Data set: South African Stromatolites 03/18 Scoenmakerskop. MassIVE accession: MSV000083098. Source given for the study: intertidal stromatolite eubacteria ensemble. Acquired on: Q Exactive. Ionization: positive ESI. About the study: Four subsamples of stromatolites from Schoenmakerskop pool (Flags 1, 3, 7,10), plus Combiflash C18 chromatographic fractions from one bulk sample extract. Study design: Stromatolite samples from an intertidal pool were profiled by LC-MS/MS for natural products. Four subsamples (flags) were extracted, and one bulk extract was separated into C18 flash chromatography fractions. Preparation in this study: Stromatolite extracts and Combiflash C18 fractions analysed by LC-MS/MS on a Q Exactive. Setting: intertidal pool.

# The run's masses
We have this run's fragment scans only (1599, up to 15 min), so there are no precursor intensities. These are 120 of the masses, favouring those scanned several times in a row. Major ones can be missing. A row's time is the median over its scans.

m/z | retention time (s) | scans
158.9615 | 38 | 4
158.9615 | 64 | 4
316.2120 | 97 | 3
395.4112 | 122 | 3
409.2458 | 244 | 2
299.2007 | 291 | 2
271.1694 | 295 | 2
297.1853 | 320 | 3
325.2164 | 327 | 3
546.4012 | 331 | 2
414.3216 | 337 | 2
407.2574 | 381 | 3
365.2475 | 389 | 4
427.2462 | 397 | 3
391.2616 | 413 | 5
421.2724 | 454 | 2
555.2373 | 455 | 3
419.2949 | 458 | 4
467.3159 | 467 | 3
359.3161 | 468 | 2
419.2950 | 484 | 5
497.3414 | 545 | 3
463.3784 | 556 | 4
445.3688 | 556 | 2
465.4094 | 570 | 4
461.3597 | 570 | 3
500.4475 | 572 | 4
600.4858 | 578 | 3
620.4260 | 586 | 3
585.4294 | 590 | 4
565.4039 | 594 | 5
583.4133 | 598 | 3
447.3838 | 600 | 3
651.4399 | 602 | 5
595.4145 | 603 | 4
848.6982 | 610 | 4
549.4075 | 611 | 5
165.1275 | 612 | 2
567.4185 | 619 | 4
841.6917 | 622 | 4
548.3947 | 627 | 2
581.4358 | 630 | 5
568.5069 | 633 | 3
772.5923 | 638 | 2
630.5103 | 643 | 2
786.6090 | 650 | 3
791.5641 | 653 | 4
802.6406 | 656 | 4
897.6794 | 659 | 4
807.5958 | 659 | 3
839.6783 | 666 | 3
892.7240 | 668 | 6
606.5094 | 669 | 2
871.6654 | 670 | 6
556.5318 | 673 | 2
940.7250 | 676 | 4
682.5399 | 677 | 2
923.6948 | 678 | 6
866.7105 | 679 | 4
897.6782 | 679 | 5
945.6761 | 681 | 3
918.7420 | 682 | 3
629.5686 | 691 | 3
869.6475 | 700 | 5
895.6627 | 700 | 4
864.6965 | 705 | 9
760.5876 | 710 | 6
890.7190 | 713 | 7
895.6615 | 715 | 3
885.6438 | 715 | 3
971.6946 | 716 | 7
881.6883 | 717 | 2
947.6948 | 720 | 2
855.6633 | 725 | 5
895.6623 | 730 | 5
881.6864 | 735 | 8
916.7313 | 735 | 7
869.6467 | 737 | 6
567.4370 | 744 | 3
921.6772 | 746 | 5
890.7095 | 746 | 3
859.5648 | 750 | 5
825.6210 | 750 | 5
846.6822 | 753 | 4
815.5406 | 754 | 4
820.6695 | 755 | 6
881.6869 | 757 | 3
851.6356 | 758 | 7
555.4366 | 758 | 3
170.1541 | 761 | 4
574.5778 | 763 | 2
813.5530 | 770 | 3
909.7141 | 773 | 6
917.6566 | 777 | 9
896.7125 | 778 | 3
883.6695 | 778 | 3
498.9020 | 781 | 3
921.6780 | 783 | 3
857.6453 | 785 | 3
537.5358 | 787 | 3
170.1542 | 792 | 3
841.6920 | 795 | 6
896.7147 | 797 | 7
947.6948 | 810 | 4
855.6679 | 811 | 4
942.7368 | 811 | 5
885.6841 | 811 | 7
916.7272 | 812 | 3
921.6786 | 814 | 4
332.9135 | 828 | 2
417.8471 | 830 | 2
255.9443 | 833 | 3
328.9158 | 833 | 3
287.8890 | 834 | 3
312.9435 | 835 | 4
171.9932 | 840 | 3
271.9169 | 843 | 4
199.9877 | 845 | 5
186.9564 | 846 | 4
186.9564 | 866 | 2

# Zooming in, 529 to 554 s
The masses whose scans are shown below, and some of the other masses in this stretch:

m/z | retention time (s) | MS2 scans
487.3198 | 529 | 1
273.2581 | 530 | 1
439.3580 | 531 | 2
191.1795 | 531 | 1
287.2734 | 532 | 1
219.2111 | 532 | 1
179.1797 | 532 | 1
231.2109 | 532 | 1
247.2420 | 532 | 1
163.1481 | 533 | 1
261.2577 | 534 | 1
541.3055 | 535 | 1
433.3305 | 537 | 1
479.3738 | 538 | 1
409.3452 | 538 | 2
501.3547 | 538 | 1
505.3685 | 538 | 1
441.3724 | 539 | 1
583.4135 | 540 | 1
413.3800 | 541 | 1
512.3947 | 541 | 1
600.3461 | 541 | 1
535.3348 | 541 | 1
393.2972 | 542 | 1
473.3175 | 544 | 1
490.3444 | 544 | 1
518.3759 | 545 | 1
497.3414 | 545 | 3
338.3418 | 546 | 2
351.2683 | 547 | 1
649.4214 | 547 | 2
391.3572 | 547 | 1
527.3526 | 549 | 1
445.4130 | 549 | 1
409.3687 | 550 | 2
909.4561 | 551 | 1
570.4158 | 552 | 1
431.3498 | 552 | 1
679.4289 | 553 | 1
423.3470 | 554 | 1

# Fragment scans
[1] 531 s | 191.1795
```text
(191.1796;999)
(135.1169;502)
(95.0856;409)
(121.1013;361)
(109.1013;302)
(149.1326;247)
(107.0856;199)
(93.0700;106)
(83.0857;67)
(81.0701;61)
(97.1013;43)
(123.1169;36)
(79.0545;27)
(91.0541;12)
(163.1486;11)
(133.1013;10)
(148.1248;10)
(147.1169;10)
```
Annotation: Ion formula C14H23+; adduct and structure open.
Peak formulas, by exact mass:
191.1796: precursor
149.1326: C11H17+ loss of C3H6
135.1169: C10H15+ loss of C4H8
123.1169: C9H15+ loss of C5H8
109.1013: C8H13+ loss of C6H10
107.0856: C8H11+ loss of C6H12
97.1013: C7H13+ loss of C7H10
95.0856: C7H11+ loss of C7H12
93.0700: C7H9+ loss of C7H14
83.0857: C6H11+ loss of C8H12
81.0701: C6H9+ loss of C8H14
79.0545: C6H7+ loss of C8H16

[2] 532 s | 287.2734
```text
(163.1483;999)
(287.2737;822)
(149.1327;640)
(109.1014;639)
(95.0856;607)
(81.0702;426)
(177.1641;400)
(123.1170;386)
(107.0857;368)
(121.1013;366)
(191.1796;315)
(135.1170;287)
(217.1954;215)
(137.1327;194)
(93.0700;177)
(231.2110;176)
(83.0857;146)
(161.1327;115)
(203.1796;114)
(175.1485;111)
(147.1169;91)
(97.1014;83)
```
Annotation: Ion formula C21H35+; adduct and structure open.
Peak formulas, by exact mass:
287.2737: precursor
231.2110: C17H27+ loss of C4H8
217.1954: C16H25+ loss of C5H10
203.1796: C15H23+ loss of C6H12
191.1796: C14H23+ loss of C7H12
177.1641: C13H21+ loss of C8H14
175.1485: C13H19+ loss of C8H16
163.1483: C12H19+ loss of C9H16
161.1327: C12H17+ loss of C9H18
149.1327: C11H17+ loss of C10H18
147.1169: C11H15+ loss of C10H20
137.1327: C10H17+ loss of C11H18
135.1170: C10H15+ loss of C11H20
123.1170: C9H15+ loss of C12H20
109.1014: C8H13+ loss of C13H22
107.0857: C8H11+ loss of C13H24
97.1014: C7H13+ loss of C14H22
95.0856: C7H11+ loss of C14H24
93.0700: C7H9+ loss of C14H26
83.0857: C6H11+
81.0702: C6H9+

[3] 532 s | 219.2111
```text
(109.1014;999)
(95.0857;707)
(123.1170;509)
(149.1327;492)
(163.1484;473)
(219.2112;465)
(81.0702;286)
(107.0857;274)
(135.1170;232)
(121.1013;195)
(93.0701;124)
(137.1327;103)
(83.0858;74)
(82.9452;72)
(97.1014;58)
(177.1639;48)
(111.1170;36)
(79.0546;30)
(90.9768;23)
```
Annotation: Ion formula C16H27+; adduct and structure open.
Peak formulas, by exact mass:
219.2112: precursor
177.1639: C13H21+ loss of C3H6
163.1484: C12H19+ loss of C4H8
149.1327: C11H17+ loss of C5H10
137.1327: C10H17+ loss of C6H10
135.1170: C10H15+ loss of C6H12
123.1170: C9H15+ loss of C7H12
109.1014: C8H13+ loss of C8H14
107.0857: C8H11+ loss of C8H16
97.1014: C7H13+ loss of C9H14
95.0857: C7H11+ loss of C9H16
93.0701: C7H9+ loss of C9H18
83.0858: C6H11+ loss of C10H16
81.0702: C6H9+ loss of C10H18

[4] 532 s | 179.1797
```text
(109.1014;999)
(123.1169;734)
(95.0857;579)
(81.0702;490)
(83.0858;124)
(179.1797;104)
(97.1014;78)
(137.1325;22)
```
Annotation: Ion formula C13H23+; adduct and structure open.
Peak formulas, by exact mass:
179.1797: precursor
123.1169: C9H15+ loss of C4H8
109.1014: C8H13+ loss of C5H10
97.1014: C7H13+ loss of C6H10
95.0857: C7H11+ loss of C6H12
83.0858: C6H11+ loss of C7H12
81.0702: C6H9+ loss of C7H14

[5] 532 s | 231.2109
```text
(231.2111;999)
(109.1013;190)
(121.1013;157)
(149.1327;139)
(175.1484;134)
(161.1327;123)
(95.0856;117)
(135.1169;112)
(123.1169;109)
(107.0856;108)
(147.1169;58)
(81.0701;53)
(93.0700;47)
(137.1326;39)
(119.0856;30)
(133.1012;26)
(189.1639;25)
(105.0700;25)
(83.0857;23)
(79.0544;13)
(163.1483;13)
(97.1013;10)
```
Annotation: Ion formula C17H27+; adduct and structure open.
Peak formulas, by exact mass:
231.2111: precursor
189.1639: C14H21+ loss of C3H6
175.1484: C13H19+ loss of C4H8
163.1483: C12H19+ loss of C5H8
161.1327: C12H17+ loss of C5H10
149.1327: C11H17+ loss of C6H10
147.1169: C11H15+ loss of C6H12
137.1326: C10H17+ loss of C7H10
135.1169: C10H15+ loss of C7H12
133.1012: C10H13+ loss of C7H14
123.1169: C9H15+ loss of C8H12
119.0856: C9H11+ loss of C8H16
109.1013: C8H13+ loss of C9H14
107.0856: C8H11+ loss of C9H16
105.0700: C8H9+ loss of C9H18
97.1013: C7H13+ loss of C10H14
95.0856: C7H11+ loss of C10H16
93.0700: C7H9+ loss of C10H18
83.0857: C6H11+ loss of C11H16
81.0701: C6H9+ loss of C11H18
79.0544: C6H7+ loss of C11H20

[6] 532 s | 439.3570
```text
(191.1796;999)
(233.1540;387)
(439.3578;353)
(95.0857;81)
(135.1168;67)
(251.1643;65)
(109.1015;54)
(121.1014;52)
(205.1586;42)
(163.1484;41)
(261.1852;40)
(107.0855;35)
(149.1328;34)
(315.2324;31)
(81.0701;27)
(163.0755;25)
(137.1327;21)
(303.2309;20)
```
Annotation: Ion formula C30H47O2+; adduct and structure open. Class: Prenol lipids.
Peak formulas, by exact mass:
439.3578: precursor
261.1852: C17H25O2+ loss of C13H22
233.1540: C15H21O2+
205.1586: C14H21O+
191.1796: C14H23+
163.1484: C12H19+
135.1168: C10H15+
109.1015: C8H13+
95.0857: C7H11+

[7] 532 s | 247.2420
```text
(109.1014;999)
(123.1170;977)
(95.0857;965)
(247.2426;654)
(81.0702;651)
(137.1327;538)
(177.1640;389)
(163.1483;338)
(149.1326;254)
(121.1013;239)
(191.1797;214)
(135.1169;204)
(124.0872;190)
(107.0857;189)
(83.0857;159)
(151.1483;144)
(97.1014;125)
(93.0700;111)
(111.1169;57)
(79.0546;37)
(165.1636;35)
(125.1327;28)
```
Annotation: Ion formula C18H31+; adduct and structure open.
Peak formulas, by exact mass:
247.2426: precursor
191.1797: C14H23+ loss of C4H8
177.1640: C13H21+ loss of C5H10
163.1483: C12H19+ loss of C6H12
151.1483: C11H19+ loss of C7H12
149.1326: C11H17+ loss of C7H14
137.1327: C10H17+ loss of C8H14
135.1169: C10H15+ loss of C8H16
123.1170: C9H15+ loss of C9H16
111.1169: C8H15+ loss of C10H16
109.1014: C8H13+ loss of C10H18
107.0857: C8H11+ loss of C10H20
97.1014: C7H13+ loss of C11H18
95.0857: C7H11+ loss of C11H20
93.0700: C7H9+ loss of C11H22
83.0857: C6H11+ loss of C12H20
81.0702: C6H9+ loss of C12H22

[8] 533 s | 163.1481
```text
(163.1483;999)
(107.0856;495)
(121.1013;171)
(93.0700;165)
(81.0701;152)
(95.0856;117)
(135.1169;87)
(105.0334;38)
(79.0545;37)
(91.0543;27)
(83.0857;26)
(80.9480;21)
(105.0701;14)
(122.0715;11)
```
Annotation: Ion formula C12H19+; adduct and structure open.
Peak formulas, by exact mass:
163.1483: precursor
135.1169: C10H15+ loss of C2H4
107.0856: C8H11+ loss of C4H8
95.0856: C7H11+ loss of C5H8
93.0700: C7H9+ loss of C5H10
91.0543: C7H7+ loss of C5H12
83.0857: C6H11+ loss of C6H8
81.0701: C6H9+ loss of C6H10
79.0545: C6H7+ loss of C6H12

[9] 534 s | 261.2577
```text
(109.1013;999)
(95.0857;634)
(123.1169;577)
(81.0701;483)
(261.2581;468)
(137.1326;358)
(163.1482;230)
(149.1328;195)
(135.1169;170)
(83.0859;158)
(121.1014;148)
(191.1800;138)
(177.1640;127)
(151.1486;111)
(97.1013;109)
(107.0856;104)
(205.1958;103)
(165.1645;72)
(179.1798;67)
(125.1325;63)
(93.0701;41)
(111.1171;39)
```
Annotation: Ion formula C19H33+; adduct and structure open.
Peak formulas, by exact mass:
261.2581: precursor
205.1958: C15H25+ loss of C4H8
191.1800: C14H23+ loss of C5H10
179.1798: C13H23+ loss of C6H10
177.1640: C13H21+ loss of C6H12
165.1645: C12H21+ loss of C7H12
163.1482: C12H19+ loss of C7H14
151.1486: C11H19+ loss of C8H14
149.1328: C11H17+ loss of C8H16
137.1326: C10H17+ loss of C9H16
135.1169: C10H15+ loss of C9H18
125.1325: C9H17+ loss of C10H16
123.1169: C9H15+ loss of C10H18
109.1013: C8H13+ loss of C11H20
107.0856: C8H11+ loss of C11H22
97.1013: C7H13+ loss of C12H20
95.0857: C7H11+ loss of C12H22
93.0701: C7H9+ loss of C12H24
83.0859: C6H11+ loss of C13H22
81.0701: C6H9+ loss of C13H24

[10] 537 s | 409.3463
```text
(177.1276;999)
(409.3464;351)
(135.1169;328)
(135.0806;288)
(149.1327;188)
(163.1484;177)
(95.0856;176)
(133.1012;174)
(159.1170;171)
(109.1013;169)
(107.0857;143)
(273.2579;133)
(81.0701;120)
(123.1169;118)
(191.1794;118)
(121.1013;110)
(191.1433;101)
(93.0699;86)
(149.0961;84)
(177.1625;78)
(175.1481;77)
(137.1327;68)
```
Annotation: Best ion formula, uncertain: C29H45O+. This ion alone may not settle the call.
Peak formulas, by exact mass:
409.3464: precursor
273.2579: C20H33+ loss of C9H12O
191.1794: C14H23+
191.1433: C13H19O+
177.1276: C12H17O+
175.1481: C13H19+
163.1484: C12H19+
159.1170: C12H15+
149.1327: C11H17+
149.0961: C10H13O+
137.1327: C10H17+
135.1169: C10H15+
135.0806: C9H11O+
133.1012: C10H13+
123.1169: C9H15+
109.1013: C8H13+
107.0857: C8H11+
95.0856: C7H11+
93.0699: C7H9+
81.0701: C6H9+

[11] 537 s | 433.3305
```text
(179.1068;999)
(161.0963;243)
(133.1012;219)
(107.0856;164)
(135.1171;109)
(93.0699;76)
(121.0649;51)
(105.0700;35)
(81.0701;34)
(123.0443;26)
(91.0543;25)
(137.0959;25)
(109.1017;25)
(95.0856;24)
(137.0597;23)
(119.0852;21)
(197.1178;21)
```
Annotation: C27H45O4+; most likely C27H44O4 as [M+H]+. No structure assigned.
Peak formulas, by exact mass:
179.1068: C11H15O2+
161.0963: C11H13O+
135.1171: C10H15+
133.1012: C10H13+
121.0649: C8H9O+
107.0856: C8H11+
93.0699: C7H9+

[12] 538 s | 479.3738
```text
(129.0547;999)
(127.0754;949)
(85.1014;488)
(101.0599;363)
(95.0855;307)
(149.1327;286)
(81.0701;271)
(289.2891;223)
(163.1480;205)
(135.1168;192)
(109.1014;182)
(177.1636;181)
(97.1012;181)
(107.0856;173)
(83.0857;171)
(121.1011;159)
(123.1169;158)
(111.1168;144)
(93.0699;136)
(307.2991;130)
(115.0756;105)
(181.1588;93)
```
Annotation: Best ion formula, uncertain: C29H51O5+.
Peak formulas, by exact mass:
307.2991: C21H39O+ loss of C8H12O4
289.2891: C21H37+ loss of C8H14O5
181.1588: C12H21O+
177.1636: C13H21+
163.1480: C12H19+
149.1327: C11H17+
135.1168: C10H15+
129.0547: C6H9O3+
127.0754: C7H11O2+
123.1169: C9H15+
115.0756: C6H11O2+
111.1168: C8H15+
109.1014: C8H13+
107.0856: C8H11+
101.0599: C5H9O2+
97.1012: C7H13+
95.0855: C7H11+
93.0699: C7H9+
85.1014: C6H13+
83.0857: C6H11+
81.0701: C6H9+

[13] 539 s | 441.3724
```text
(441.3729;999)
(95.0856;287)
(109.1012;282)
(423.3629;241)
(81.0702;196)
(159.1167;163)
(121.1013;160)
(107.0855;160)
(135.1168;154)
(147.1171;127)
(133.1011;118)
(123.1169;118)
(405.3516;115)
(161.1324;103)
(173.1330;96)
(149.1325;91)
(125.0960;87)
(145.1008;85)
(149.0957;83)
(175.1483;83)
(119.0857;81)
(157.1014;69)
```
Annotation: Ion formula C30H49O2+; adduct and structure open.
Peak formulas, by exact mass:
441.3729: precursor
423.3629: C30H47O+ loss of H2O
405.3516: C30H45+ loss of 2 H2O
175.1483: C13H19+
173.1330: C13H17+
161.1324: C12H17+
159.1167: C12H15+
157.1014: C12H13+
149.1325: C11H17+
149.0957: C10H13O+
147.1171: C11H15+
145.1008: C11H13+
135.1168: C10H15+
133.1011: C10H13+
125.0960: C8H13O+
123.1169: C9H15+
119.0857: C9H11+
109.1012: C8H13+
107.0855: C8H11+
95.0856: C7H11+
81.0702: C6H9+

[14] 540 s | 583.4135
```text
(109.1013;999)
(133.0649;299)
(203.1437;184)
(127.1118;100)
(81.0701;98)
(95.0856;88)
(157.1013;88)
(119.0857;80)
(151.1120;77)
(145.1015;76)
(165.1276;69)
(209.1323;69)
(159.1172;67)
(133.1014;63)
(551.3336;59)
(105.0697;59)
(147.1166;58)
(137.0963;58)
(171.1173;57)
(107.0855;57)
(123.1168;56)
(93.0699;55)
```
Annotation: C40H55O3+; most likely C40H54O3 as [M+H]+. No structure assigned. Class: Prenol lipids.
Peak formulas, by exact mass:
209.1323: C16H17+
203.1437: C14H19O+
171.1173: C13H15+
165.1276: C11H17O+
159.1172: C12H15+
157.1013: C12H13+
151.1120: C10H15O+
147.1166: C11H15+
145.1015: C11H13+
137.0963: C9H13O+
133.1014: C10H13+
133.0649: C9H9O+
127.1118: C8H15O+
123.1168: C9H15+
119.0857: C9H11+
109.1013: C8H13+
107.0855: C8H11+
105.0697: C8H9+
95.0856: C7H11+
93.0699: C7H9+
81.0701: C6H9+
Candidates for C40H54O3 [M+H]+, with the chance of each:
CC(C#CC1=C(C)CC(O)CC1(C)C)=CC=CC(C)=CC=CC=C(C)C=CC=C(C)C=CC(=O)C1(C)CC(O)CC1(C)C (in silico) 0.10
CC(C=CC=C(C)C=CC1=C(C)C(=O)CCC1(C)C)=CC=CC=C(C)C=CC=C(C)C=CC1C(C)C(=O)C(O)CC1(C)C 0.06
not listed 0.84

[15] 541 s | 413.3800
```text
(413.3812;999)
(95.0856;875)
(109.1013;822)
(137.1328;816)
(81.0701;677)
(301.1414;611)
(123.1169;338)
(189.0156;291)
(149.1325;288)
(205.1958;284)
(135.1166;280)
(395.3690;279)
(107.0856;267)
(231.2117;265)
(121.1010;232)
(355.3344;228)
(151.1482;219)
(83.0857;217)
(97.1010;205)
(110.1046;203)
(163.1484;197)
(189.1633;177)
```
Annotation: Best ion formula, uncertain: C29H49O+. A better scan would help confirm this.
Peak formulas, by exact mass:
413.3812: precursor
395.3690: C29H47+ loss of H2O
231.2117: C17H27+ loss of C12H22O
205.1958: C15H25+
189.1633: C14H21+
163.1484: C12H19+
151.1482: C11H19+
149.1325: C11H17+
137.1328: C10H17+
135.1166: C10H15+
123.1169: C9H15+
109.1013: C8H13+
107.0856: C8H11+
97.1010: C7H13+
95.0856: C7H11+
83.0857: C6H11+
81.0701: C6H9+

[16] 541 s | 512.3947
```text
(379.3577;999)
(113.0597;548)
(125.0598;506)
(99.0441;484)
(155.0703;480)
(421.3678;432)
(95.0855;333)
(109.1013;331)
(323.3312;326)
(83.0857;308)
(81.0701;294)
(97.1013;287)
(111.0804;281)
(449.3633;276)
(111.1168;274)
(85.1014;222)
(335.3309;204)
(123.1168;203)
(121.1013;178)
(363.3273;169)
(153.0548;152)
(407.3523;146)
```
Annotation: Ion formula C29H54NO6+; adduct and structure open.
Peak formulas, by exact mass:
449.3633: C28H49O4+ loss of CH5NO2
421.3678: C27H49O3+ loss of C2H5NO3
407.3523: C26H47O3+ loss of C3H7NO3
379.3577: C25H47O2+ loss of C4H7NO4
363.3273: C24H43O2+ loss of C5H11NO4
335.3309: C23H43O+ loss of C6H11NO5
323.3312: C22H43O+ loss of C7H11NO5
155.0703: C8H11O3+
153.0548: C8H9O3+
125.0598: C7H9O2+
123.1168: C9H15+
113.0597: C6H9O2+
111.1168: C8H15+
111.0804: C7H11O+
109.1013: C8H13+
99.0441: C5H7O2+
97.1013: C7H13+
95.0855: C7H11+
85.1014: C6H13+
83.0857: C6H11+
81.0701: C6H9+

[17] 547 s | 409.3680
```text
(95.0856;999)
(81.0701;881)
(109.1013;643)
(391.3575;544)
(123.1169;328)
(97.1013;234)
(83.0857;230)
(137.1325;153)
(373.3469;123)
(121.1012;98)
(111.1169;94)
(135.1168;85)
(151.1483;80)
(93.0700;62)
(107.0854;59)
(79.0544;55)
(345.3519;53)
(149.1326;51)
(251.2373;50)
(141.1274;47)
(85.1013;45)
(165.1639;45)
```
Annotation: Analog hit: FA 22:1 | [M+H]+ | delta +70.0419 | +C4H6O. Ion C26H49O3+, neutral C26H48O3. The scaffold is a hypothesis.
Peak formulas, by exact mass:
391.3575: C26H47O2+ loss of H2O
373.3469: C26H45O+ loss of 2 H2O
165.1639: C12H21+
151.1483: C11H19+
149.1326: C11H17+
141.1274: C9H17O+
137.1325: C10H17+
135.1168: C10H15+
123.1169: C9H15+
111.1169: C8H15+
109.1013: C8H13+
107.0854: C8H11+
97.1013: C7H13+
95.0856: C7H11+
93.0700: C7H9+
85.1013: C6H13+
83.0857: C6H11+
81.0701: C6H9+

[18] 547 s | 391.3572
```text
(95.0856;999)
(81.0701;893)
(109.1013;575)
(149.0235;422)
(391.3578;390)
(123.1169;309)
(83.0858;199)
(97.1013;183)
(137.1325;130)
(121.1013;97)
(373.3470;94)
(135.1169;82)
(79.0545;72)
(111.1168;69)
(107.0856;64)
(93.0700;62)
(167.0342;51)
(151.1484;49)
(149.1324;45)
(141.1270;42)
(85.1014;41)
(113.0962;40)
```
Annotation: Comes out with scan 17, and together they fit one molecule, C26H48O3, as [M+H]+ there and [M+H-H2O]+ here. The ion is then C26H47O2+.
Peak formulas, by exact mass:
391.3578: precursor
373.3470: C26H45O+ loss of H2O
151.1484: C11H19+
149.1324: C11H17+
141.1270: C9H17O+
137.1325: C10H17+
135.1169: C10H15+
123.1169: C9H15+
111.1168: C8H15+
109.1013: C8H13+
107.0856: C8H11+
97.1013: C7H13+
95.0856: C7H11+
93.0700: C7H9+
85.1014: C6H13+
83.0858: C6H11+
81.0701: C6H9+
79.0545: C6H7+

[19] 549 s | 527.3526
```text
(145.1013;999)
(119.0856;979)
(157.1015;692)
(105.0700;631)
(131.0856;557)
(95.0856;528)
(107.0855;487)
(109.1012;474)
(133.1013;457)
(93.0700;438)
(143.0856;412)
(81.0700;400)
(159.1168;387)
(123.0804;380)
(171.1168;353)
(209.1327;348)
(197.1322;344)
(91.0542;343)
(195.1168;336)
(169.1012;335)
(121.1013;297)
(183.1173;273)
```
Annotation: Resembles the [M+H]+ spectrum of Astaxanthin (CC(C=CC=C(C)C=CC1C(C)C(=O)C(=O)CC1(C)C)=CC=CC=C(C)C=CC=C(C)C=CC1C(C)C(=O)C(=O)CC1(C)C, m/z 597.3938); the precursor differs by -C4H6O. That gives C36H46O3 ([M+H]+). Treat the relationship as a lead only.
Peak formulas, by exact mass:
209.1327: C16H17+
197.1322: C15H17+
195.1168: C15H15+
183.1173: C14H15+
171.1168: C13H15+
169.1012: C13H13+
159.1168: C12H15+
157.1015: C12H13+
145.1013: C11H13+
143.0856: C11H11+
133.1013: C10H13+
131.0856: C10H11+
119.0856: C9H11+
109.1012: C8H13+
107.0855: C8H11+
105.0700: C8H9+
95.0856: C7H11+
93.0700: C7H9+
91.0542: C7H7+
81.0700: C6H9+

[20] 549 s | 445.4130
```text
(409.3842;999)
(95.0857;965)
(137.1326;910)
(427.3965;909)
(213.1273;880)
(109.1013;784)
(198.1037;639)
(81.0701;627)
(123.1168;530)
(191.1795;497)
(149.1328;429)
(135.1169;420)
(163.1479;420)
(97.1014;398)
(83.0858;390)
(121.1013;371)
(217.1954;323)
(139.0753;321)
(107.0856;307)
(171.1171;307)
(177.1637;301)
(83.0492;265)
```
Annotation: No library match. No formula scored well. Small ions: 171.1171 C13H15+, 163.1479 C12H19+, 149.1328 C11H17+, 137.1326 C10H17+, 135.1169 C10H15+, 123.1168 C9H15+, 109.1013 C8H13+, 107.0856 C8H11+, 97.1014 C7H13+, 95.0857 C7H11+, 83.0858 C6H11+, 83.0492 C5H7O+, 81.0701 C6H9+.

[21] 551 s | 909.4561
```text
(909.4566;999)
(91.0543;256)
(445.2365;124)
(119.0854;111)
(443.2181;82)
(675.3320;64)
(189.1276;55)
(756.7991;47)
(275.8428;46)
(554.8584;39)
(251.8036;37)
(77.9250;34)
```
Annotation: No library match. No formula scored well. Small ions: 119.0854 C9H11+, 91.0543 C7H7+.

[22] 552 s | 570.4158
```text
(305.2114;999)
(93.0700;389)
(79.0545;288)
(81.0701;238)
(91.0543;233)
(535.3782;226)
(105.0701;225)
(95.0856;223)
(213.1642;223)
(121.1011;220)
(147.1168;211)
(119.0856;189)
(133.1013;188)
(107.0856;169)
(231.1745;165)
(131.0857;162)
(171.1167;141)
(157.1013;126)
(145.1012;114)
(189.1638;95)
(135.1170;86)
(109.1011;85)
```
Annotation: Lipid: DG 16:4_16:4 (C35H52O5, [M+NH4]+).
Peak formulas, by exact mass:
535.3782: C35H51O4+ loss of H2O + NH3
305.2114: C19H29O3+
231.1745: C16H23O+
213.1642: C16H21+
189.1638: C14H21+
171.1167: C13H15+
157.1013: C12H13+
147.1168: C11H15+
145.1012: C11H13+
135.1170: C10H15+
133.1013: C10H13+
131.0857: C10H11+
119.0856: C9H11+
109.1011: C8H13+
107.0856: C8H11+
105.0701: C8H9+
95.0856: C7H11+
93.0700: C7H9+
91.0543: C7H7+
81.0701: C6H9+
79.0545: C6H7+

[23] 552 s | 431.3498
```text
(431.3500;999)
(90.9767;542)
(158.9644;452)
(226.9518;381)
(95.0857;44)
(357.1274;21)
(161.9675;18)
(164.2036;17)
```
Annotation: Elutes with scan 17, and the two masses fit one molecule, C26H48O3, as [M+H]+ there and [M+Na]+ here. That would make the ion C26H48NaO3+.

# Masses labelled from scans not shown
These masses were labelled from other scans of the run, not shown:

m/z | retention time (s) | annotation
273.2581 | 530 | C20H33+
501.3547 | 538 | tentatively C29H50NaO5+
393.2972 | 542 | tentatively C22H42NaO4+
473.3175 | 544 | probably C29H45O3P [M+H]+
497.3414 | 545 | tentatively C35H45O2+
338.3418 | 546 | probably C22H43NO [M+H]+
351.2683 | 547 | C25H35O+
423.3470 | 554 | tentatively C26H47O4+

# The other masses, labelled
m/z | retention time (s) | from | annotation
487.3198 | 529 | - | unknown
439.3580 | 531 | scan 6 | C30H47O2+
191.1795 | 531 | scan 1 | C14H23+
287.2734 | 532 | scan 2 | C21H35+
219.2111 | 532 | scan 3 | C16H27+
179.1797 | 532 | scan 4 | C13H23+
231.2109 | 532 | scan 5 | C17H27+
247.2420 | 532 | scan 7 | C18H31+
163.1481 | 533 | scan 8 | C12H19+
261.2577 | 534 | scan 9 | C19H33+
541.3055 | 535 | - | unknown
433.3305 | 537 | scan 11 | probably C27H44O4 [M+H]+
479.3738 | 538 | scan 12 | tentatively C29H51O5+
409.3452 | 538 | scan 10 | tentatively C29H45O+
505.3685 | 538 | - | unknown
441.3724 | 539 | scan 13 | C30H49O2+
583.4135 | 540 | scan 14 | probably C40H54O3 [M+H]+
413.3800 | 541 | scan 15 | tentatively C29H49O+
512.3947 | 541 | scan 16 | C29H54NO6+
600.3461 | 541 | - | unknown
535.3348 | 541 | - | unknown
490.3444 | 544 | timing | probably [M+NH4]+ of the molecule that gives 473.3175 (C29H45O3P)
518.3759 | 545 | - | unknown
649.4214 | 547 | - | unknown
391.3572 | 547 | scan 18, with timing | probably [M+H-H2O]+ of the molecule that gives 409.3687 (C26H48O3)
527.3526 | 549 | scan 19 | probably C36H46O3 [M+H]+
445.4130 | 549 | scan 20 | unknown
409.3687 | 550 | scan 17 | probably C26H48O3 [M+H]+
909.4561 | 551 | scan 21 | unknown
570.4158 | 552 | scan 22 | DG 16:4_16:4, C35H52O5 [M+NH4]+
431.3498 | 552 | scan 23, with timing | probably [M+Na]+ of the molecule that gives 409.3687 (C26H48O3)
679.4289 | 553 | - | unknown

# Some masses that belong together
- At 544 s, 2 masses probably come from one molecule, C29H45O3P: 473.3175 [M+H]+ and 490.3444 [M+NH4]+.
- At 550 s, 3 masses probably come from one molecule, C26H48O3: 409.3687 [M+H]+, 431.3498 [M+Na]+ and 391.3572 [M+H-H2O]+.